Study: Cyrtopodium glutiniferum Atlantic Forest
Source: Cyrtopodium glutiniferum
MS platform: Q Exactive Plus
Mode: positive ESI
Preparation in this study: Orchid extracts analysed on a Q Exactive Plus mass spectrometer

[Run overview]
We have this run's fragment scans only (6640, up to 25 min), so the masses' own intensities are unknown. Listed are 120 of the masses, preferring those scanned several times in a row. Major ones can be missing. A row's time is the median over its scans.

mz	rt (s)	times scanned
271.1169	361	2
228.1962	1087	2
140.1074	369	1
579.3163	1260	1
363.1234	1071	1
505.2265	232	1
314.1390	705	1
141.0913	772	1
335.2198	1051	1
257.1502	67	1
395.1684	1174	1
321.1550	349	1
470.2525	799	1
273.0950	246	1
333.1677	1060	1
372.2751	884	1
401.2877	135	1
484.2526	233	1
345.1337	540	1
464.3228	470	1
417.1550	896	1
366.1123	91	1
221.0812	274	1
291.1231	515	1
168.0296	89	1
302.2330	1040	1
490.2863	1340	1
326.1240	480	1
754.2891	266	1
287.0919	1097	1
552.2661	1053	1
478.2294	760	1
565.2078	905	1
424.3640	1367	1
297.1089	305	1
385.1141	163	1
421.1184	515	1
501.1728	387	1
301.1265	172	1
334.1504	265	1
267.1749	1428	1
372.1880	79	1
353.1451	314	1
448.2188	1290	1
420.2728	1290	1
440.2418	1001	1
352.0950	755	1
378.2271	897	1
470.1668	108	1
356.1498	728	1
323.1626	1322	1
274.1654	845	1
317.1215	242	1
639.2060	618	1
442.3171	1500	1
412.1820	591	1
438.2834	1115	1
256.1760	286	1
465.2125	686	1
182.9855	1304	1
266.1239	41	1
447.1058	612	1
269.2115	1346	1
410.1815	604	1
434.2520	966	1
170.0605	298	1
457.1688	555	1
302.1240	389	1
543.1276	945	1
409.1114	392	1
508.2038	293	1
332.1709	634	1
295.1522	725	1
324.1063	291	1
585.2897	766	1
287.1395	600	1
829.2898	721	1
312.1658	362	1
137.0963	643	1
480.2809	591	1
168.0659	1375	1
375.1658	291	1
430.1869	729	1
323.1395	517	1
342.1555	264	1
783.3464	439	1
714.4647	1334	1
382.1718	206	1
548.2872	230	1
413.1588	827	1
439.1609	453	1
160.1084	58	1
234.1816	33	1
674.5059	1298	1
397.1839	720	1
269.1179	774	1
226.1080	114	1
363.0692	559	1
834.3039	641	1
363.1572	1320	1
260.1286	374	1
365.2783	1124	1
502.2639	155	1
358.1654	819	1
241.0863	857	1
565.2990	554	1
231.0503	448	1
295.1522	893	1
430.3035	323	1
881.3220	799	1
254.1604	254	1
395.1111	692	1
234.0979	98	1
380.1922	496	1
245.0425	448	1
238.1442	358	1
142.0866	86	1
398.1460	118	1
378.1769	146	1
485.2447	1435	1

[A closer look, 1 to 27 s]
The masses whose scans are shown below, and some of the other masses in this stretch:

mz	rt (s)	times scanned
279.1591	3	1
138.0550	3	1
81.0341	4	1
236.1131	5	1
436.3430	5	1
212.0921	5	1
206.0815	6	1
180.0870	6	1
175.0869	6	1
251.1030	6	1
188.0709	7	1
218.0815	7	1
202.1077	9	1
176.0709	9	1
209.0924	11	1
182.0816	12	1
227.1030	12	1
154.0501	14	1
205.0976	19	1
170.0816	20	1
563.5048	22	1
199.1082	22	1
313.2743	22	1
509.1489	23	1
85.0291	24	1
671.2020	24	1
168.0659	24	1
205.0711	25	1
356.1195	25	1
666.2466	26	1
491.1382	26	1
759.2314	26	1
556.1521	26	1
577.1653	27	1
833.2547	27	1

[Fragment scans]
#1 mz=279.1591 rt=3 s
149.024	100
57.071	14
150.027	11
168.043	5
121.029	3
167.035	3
C16H23O4+; most likely C16H22O4 as [M+H]+. No structure assigned. Estimated probability 1.00.
Peaks:
m/z 57.071 C4H9+
m/z 149.024 C8H5O3+

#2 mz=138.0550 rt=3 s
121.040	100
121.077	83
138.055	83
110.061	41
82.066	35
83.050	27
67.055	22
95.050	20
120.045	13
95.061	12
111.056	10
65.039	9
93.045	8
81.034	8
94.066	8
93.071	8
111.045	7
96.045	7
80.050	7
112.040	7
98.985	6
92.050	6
Tentative composition C7H8NO2+.

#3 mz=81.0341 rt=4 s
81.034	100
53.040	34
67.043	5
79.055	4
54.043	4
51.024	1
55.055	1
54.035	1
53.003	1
Tentative composition C5H5O+. Estimated probability 0.75.
Peaks:
m/z 53.040 C4H5+ (CO lost)
m/z 81.034 precursor

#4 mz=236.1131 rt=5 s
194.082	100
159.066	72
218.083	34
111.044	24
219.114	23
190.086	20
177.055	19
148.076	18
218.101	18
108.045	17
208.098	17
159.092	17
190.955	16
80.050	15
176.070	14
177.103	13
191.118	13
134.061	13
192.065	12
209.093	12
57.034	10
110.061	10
Composition C9H18NO6+; not identified further.

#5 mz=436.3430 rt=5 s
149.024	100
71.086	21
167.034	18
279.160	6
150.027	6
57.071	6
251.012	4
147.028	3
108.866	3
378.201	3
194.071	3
C26H46NO4+; most likely C26H42O4 as [M+NH4]+. No structure assigned. Estimated probability 0.92. Class: Benzene and substituted derivatives.
Peaks:
m/z 57.071 C4H9+
m/z 71.086 C5H11+
m/z 149.024 C8H5O3+
m/z 167.034 C8H7O4+
m/z 279.160 C16H23O4+
Ranked candidates for C26H42O4 [M+NH4]+:
Dinonyl phthalate, CCCCCCCCCOC(=O)c1ccccc1C(=O)OCCCCCCCCC 0.11
Octyl decyl phthalate, CCCCCCCCCCOC(=O)c1ccccc1C(=O)OCCCCCCCC 0.05
1-O-heptyl 2-O-undecyl benzene-1,2-dicarboxylate, CCCCCCCCCCCOC(=O)c1ccccc1C(=O)OCCCCCCC 0.04
bis(2-ethylheptyl) benzene-1,2-dicarboxylate, CCCCCC(CC)COC(=O)c1ccccc1C(=O)OCC(CC)CCCCC 0.03
other 0.77

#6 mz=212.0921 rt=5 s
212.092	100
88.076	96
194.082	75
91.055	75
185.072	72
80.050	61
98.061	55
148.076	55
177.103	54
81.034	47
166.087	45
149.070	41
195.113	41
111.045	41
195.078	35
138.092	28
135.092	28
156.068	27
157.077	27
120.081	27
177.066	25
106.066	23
Precursor loses H2O to 194.082, CH2O2 to 166.087, CH2O2 + H2O to 148.076, C5H8O4 to 80.050. Tentative formulas, best first: C10H14NO4+, score 0.93. If right, neutral C10H13NO4, [M+H]+. Under C10H14NO4+: peaks explained: 194.082 C10H12NO3+, 166.087 C9H12NO2+, 148.076 C9H10NO+, 138.092 C8H12NO+, 120.081 C8H10N+, 111.045 C6H7O2+, 106.066 C7H8N+, 98.061 C5H8NO+, 91.055 C7H7+, 88.076 C4H10NO+, 81.034 C5H5O+, 80.050 C5H6N+. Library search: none.

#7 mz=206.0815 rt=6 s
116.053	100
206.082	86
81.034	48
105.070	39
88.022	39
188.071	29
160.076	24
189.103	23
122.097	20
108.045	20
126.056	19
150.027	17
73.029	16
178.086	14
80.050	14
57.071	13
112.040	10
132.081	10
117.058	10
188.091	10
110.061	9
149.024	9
Composition C11H12NO3+; not identified further. Estimated probability 0.94.
Peaks:
m/z 73.029 C3H5O2+
m/z 80.050 C5H6N+
m/z 81.034 C5H5O+
m/z 105.070 C8H9+
m/z 108.045 C6H6NO+ (C5H6O2 lost)
m/z 110.061 C6H8NO+ (C5H4O2 lost)
m/z 112.040 C5H6NO2+ (C6H6O lost)
m/z 122.097 C8H12N+ (C3O3 lost)
m/z 126.056 C6H8NO2+ (C5H4O lost)
m/z 132.081 C9H10N+ (C2H2O3 lost)
m/z 149.024 C8H5O3+ (C3H7N lost)
m/z 160.076 C10H10NO+ (CH2O2 lost)
m/z 178.086 C10H12NO2+ (CO lost)
m/z 188.071 C11H10NO2+ (H2O lost)
m/z 206.082 precursor

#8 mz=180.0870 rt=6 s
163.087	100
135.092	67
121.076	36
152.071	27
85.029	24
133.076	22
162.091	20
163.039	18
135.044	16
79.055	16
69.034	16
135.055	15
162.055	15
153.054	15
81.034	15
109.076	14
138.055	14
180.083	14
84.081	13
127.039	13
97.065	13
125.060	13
Tentative composition C6H14NO5+. Some main peaks are unassigned, so the spectrum may be mixed.

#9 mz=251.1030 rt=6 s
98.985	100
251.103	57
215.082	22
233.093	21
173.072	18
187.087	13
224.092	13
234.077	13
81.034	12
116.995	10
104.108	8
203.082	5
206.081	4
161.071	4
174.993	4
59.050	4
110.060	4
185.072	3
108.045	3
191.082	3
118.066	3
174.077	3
Tentative composition C12H15N2O4+.

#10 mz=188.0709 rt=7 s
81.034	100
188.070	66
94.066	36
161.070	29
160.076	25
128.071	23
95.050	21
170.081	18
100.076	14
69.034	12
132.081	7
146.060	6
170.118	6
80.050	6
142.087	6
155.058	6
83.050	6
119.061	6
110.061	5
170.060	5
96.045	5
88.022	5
Precursor loses CO to 160.076. Tentative formulas, best first: C11H10NO2+, score 0.90. Under C11H10NO2+: assigned product ions: 160.076 C10H10NO+, 146.060 C9H8NO+, 132.081 C9H10N+, 96.045 C5H6NO+, 95.050 C6H7O+, 83.050 C5H7O+, 81.034 C5H5O+, 80.050 C5H6N+, 69.034 C4H5O+. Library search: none.

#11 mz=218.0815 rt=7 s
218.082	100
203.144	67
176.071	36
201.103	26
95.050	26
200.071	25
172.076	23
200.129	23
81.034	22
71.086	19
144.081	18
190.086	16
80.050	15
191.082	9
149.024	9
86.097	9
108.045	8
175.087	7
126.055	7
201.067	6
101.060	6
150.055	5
Tentative composition C12H12NO3+. Estimated probability 0.82.
Peaks:
m/z 80.050 C5H6N+
m/z 81.034 C5H5O+
m/z 95.050 C6H7O+
m/z 108.045 C6H6NO+
m/z 126.055 C6H8NO2+ (C6H4O lost)
m/z 144.081 C10H10N+ (C2H2O3 lost)
m/z 149.024 C8H5O3+ (C4H7N lost)
m/z 150.055 C8H8NO2+ (C4H4O lost)
m/z 172.076 C11H10NO+ (CH2O2 lost)
m/z 176.071 C10H10NO2+ (C2H2O lost)
m/z 200.071 C12H10NO2+ (H2O lost)
m/z 218.082 precursor

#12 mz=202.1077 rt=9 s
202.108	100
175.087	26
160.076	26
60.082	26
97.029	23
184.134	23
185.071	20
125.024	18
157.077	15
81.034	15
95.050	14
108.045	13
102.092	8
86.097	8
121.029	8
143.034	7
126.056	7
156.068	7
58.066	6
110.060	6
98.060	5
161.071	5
Tentative composition C9H16NO4+. Estimated probability 0.65.
Peaks:
m/z 58.066 C3H8N+
m/z 60.082 C3H10N+
m/z 81.034 C5H5O+
m/z 86.097 C5H12N+
m/z 95.050 C6H7O+
m/z 97.029 C5H5O2+
m/z 98.060 C5H8NO+
m/z 102.092 C5H12NO+
m/z 108.045 C6H6NO+
m/z 110.060 C6H8NO+ (C3H8O3 lost)
m/z 121.029 C7H5O2+
m/z 125.024 C6H5O3+
m/z 126.056 C6H8NO2+ (C3H8O2 lost)
m/z 143.034 C6H7O4+ (C3H9N lost)
m/z 202.108 precursor

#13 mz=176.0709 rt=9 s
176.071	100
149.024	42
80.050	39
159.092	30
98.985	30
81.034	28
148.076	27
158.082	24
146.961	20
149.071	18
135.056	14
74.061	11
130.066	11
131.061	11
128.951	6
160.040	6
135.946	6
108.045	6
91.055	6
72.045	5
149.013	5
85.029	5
Tentative composition C10H10NO2+. This scan alone may not settle the call.

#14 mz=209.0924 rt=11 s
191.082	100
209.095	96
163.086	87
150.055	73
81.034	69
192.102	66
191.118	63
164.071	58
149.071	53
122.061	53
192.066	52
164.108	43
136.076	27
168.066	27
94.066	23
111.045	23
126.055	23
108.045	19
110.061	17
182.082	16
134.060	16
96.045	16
[M+H-H2O]+ of C10H14N2O4, probably 5-amino-2-(furan-2-ylmethylamino)-5-oxopentanoic acid, NC(=O)CCC(NCc1ccco1)C(=O)O. Estimated probability 0.75.
Peaks:
m/z 81.034 C5H5O+ from *Cc1ccco1
m/z 94.066 C6H8N+
m/z 96.045 C5H6NO+ from *NCc1ccco1
m/z 108.045 C6H6NO+
m/z 110.061 C6H8NO+ (C4H5NO2 lost)
m/z 111.045 C6H7O2+ (C4H6N2O lost)
m/z 122.061 C7H8NO+ (C3H5NO2 lost)
m/z 126.055 C6H8NO2+ (C4H5NO lost)
m/z 134.060 C8H8NO+ (C2H5NO2 lost)
m/z 136.076 C8H10NO+ (C2H3NO2 lost)
m/z 149.071 C8H9N2O+ (C2H4O2 lost)
m/z 150.055 C8H8NO2+ (C2H5NO lost)
m/z 164.071 C9H10NO2+ (CH3NO lost)
m/z 168.066 C8H10NO3+ (C2H3N lost)
m/z 182.082 C9H12NO3+ (HCN lost)
m/z 191.082 C10H11N2O2+ (H2O lost)
m/z 192.066 C10H10NO3+ (NH3 lost)
m/z 209.095 precursor
Ranked candidates for C10H14N2O4 [M+H-H2O]+:
5-amino-2-(furan-2-ylmethylamino)-5-oxopentanoic acid, NC(=O)CCC(NCc1ccco1)C(=O)O 0.75
other 0.25

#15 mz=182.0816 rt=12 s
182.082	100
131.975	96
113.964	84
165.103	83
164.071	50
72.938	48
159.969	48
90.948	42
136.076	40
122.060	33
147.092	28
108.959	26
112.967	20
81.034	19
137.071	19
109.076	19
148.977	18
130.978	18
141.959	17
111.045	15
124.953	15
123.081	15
Tentative composition C9H12NO3+. Some main peaks are unassigned, so the spectrum may be mixed.

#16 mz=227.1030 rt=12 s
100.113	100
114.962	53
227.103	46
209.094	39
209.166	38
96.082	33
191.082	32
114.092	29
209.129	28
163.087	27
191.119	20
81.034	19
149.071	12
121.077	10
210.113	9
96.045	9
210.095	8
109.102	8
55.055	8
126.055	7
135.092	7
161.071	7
Elutes with scan 14, and the two masses fit one molecule, C10H14N2O4, as [M+H-H2O]+ there and [M+H]+ here. The ion is then C10H15N2O4+.

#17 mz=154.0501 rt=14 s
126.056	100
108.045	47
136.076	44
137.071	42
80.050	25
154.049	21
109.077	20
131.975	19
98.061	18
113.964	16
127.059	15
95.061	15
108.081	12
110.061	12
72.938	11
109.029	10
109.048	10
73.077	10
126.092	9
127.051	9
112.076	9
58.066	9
C7H8NO3+; most likely C7H7NO3 as [M+H]+. No structure assigned. Estimated probability 0.77.
Peaks:
m/z 80.050 C5H6N+ (C2H2O3 lost)
m/z 98.061 C5H8NO+ (C2O2 lost)
m/z 108.045 C6H6NO+ (CH2O2 lost)
m/z 109.029 C6H5O2+ (CH3NO lost)
m/z 110.061 C6H8NO+ (CO2 lost)
m/z 126.056 C6H8NO2+ (CO lost)
m/z 154.049 precursor

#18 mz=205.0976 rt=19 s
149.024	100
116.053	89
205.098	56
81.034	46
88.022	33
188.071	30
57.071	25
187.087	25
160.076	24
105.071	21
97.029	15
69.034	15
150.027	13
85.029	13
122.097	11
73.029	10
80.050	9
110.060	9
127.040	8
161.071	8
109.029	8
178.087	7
Tentative composition C11H13N2O2+.

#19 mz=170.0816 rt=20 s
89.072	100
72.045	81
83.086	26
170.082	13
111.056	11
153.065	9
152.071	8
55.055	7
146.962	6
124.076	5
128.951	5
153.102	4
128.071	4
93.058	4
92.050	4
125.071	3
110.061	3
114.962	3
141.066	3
Tentative composition C8H12NO3+.

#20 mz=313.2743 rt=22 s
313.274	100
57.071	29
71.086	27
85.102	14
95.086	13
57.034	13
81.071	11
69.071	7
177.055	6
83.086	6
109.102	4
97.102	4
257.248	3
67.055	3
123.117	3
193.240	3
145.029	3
Probably MG 16:0, C19H38O4, as [M+H-H2O]+. Estimated probability 0.83.
Peaks:
m/z 57.034 C3H5O+
m/z 57.071 C4H9+
m/z 67.055 C5H7+
m/z 69.071 C5H9+
m/z 71.086 C5H11+
m/z 81.071 C6H9+
m/z 83.086 C6H11+
m/z 85.102 C6H13+
m/z 95.086 C7H11+
m/z 97.102 C7H13+
m/z 109.102 C8H13+
m/z 123.117 C9H15+
m/z 257.248 C16H33O2+ (C3H4O lost)
m/z 313.274 precursor

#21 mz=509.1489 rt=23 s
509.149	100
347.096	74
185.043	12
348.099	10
C18H30NaO15+; most likely C18H30O15 as [M+Na]+. No structure assigned. Estimated probability 0.85. Class: Organooxygen compounds.
Peaks:
m/z 185.043 C6H10NaO5+
m/z 347.096 C12H20NaO10+
m/z 509.149 precursor

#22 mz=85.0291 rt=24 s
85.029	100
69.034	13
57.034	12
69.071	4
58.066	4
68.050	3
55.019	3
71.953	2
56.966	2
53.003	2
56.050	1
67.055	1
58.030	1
Tentative composition C4H5O2+.

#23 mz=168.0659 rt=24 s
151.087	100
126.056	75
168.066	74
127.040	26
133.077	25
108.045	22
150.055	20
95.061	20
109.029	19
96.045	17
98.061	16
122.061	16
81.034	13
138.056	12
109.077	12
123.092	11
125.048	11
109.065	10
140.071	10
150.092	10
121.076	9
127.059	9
Composition C8H10NO3+; not identified further. Estimated probability 1.00.
Peaks:
m/z 81.034 C5H5O+ (C3H5NO2 lost)
m/z 96.045 C5H6NO+ (C3H4O2 lost)
m/z 98.061 C5H8NO+ (C3H2O2 lost)
m/z 108.045 C6H6NO+ (C2H4O2 lost)
m/z 109.029 C6H5O2+ (C2H5NO lost)
m/z 109.065 C7H9O+ (CHNO2 lost)
m/z 122.061 C7H8NO+ (CH2O2 lost)
m/z 125.048 C6H7NO2+•
m/z 126.056 C6H8NO2+ (C2H2O lost)
m/z 127.040 C6H7O3+ (C2H3N lost)
m/z 138.056 C7H8NO2+ (CH2O lost)
m/z 140.071 C7H10NO2+ (CO lost)
m/z 150.055 C8H8NO2+ (H2O lost)
m/z 168.066 precursor

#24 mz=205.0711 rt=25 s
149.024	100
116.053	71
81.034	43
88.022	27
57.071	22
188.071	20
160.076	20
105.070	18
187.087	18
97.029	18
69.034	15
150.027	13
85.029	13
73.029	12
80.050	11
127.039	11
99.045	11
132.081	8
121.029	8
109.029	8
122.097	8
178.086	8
C8H13O6+; most likely C8H12O6 as [M+H]+. No structure assigned.

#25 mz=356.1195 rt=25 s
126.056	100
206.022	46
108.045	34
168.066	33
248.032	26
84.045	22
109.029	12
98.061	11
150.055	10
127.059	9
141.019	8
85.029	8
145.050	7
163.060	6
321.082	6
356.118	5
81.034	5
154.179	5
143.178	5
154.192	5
Low-mass fragments fit 150.055 C8H8NO2+, 145.050 C6H9O4+, 141.019 C6H5O4+, 126.056 C6H8NO2+, 109.029 C6H5O2+, 108.045 C6H6NO+, 98.061 C5H8NO+, 85.029 C4H5O2+, 84.045 C4H6NO+, 81.034 C5H5O+. Often a marker: 84.045 (glutamate or glutamine fragment); isomers are possible. Formula: undetermined. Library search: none.

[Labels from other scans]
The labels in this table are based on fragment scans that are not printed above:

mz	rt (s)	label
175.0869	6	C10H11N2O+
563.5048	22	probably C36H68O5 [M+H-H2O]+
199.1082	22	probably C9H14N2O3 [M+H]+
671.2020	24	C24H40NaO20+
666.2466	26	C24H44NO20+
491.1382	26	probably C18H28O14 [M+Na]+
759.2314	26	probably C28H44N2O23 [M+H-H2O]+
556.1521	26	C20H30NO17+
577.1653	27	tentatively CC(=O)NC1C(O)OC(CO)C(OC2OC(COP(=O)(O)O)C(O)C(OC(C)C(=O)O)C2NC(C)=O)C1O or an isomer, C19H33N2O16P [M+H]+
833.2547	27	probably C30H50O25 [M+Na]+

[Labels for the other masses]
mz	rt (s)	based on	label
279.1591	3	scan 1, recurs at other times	probably C16H22O4 [M+H]+ (perhaps background, or a peak's tail)
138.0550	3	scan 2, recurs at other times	tentatively C7H8NO2+ (perhaps background, or a peak's tail)
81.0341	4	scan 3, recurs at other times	tentatively C5H5O+ (perhaps background, or a peak's tail)
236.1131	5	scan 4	probably C9H18NO6+
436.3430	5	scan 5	probably C26H42O4 [M+NH4]+
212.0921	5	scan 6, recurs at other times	unlabelled (perhaps background, or a peak's tail)
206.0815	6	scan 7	C11H12NO3+
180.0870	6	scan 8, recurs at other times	tentatively C6H14NO5+ (the spectrum may be mixed) (perhaps background, or a peak's tail)
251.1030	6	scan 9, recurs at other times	tentatively C12H15N2O4+ (perhaps background, or a peak's tail)
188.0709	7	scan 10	unlabelled
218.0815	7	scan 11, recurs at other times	tentatively C12H12NO3+ (perhaps background, or a peak's tail)
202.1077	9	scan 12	tentatively C9H16NO4+
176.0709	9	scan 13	tentatively C10H10NO2+
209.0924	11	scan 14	likely 5-amino-2-(furan-2-ylmethylamino)-5-oxopentanoic acid, C10H14N2O4 [M+H-H2O]+
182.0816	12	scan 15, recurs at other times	tentatively C9H12NO3+ (the spectrum may be mixed) (perhaps background, or a peak's tail)
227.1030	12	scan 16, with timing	probably [M+H]+ of the molecule that gives 209.0924 (C10H14N2O4)
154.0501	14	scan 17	probably C7H7NO3 [M+H]+
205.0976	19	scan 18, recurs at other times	tentatively C11H13N2O2+ (perhaps background, or a peak's tail)
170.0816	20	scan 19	tentatively C8H12NO3+
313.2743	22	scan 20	likely MG 16:0, C19H38O4 [M+H-H2O]+
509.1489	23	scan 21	probably C18H30O15 [M+Na]+
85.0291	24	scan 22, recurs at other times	tentatively C4H5O2+ (perhaps background, or a peak's tail)
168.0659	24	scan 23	C8H10NO3+
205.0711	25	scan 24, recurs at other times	probably C8H12O6 [M+H]+ (perhaps background, or a peak's tail)
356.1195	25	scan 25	unlabelled

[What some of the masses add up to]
- At 11 s, 2 masses probably come from one molecule, likely 5-amino-2-(furan-2-ylmethylamino)-5-oxopentanoic acid (C10H14N2O4): 209.0924 [M+H-H2O]+ and 227.1030 [M+H]+.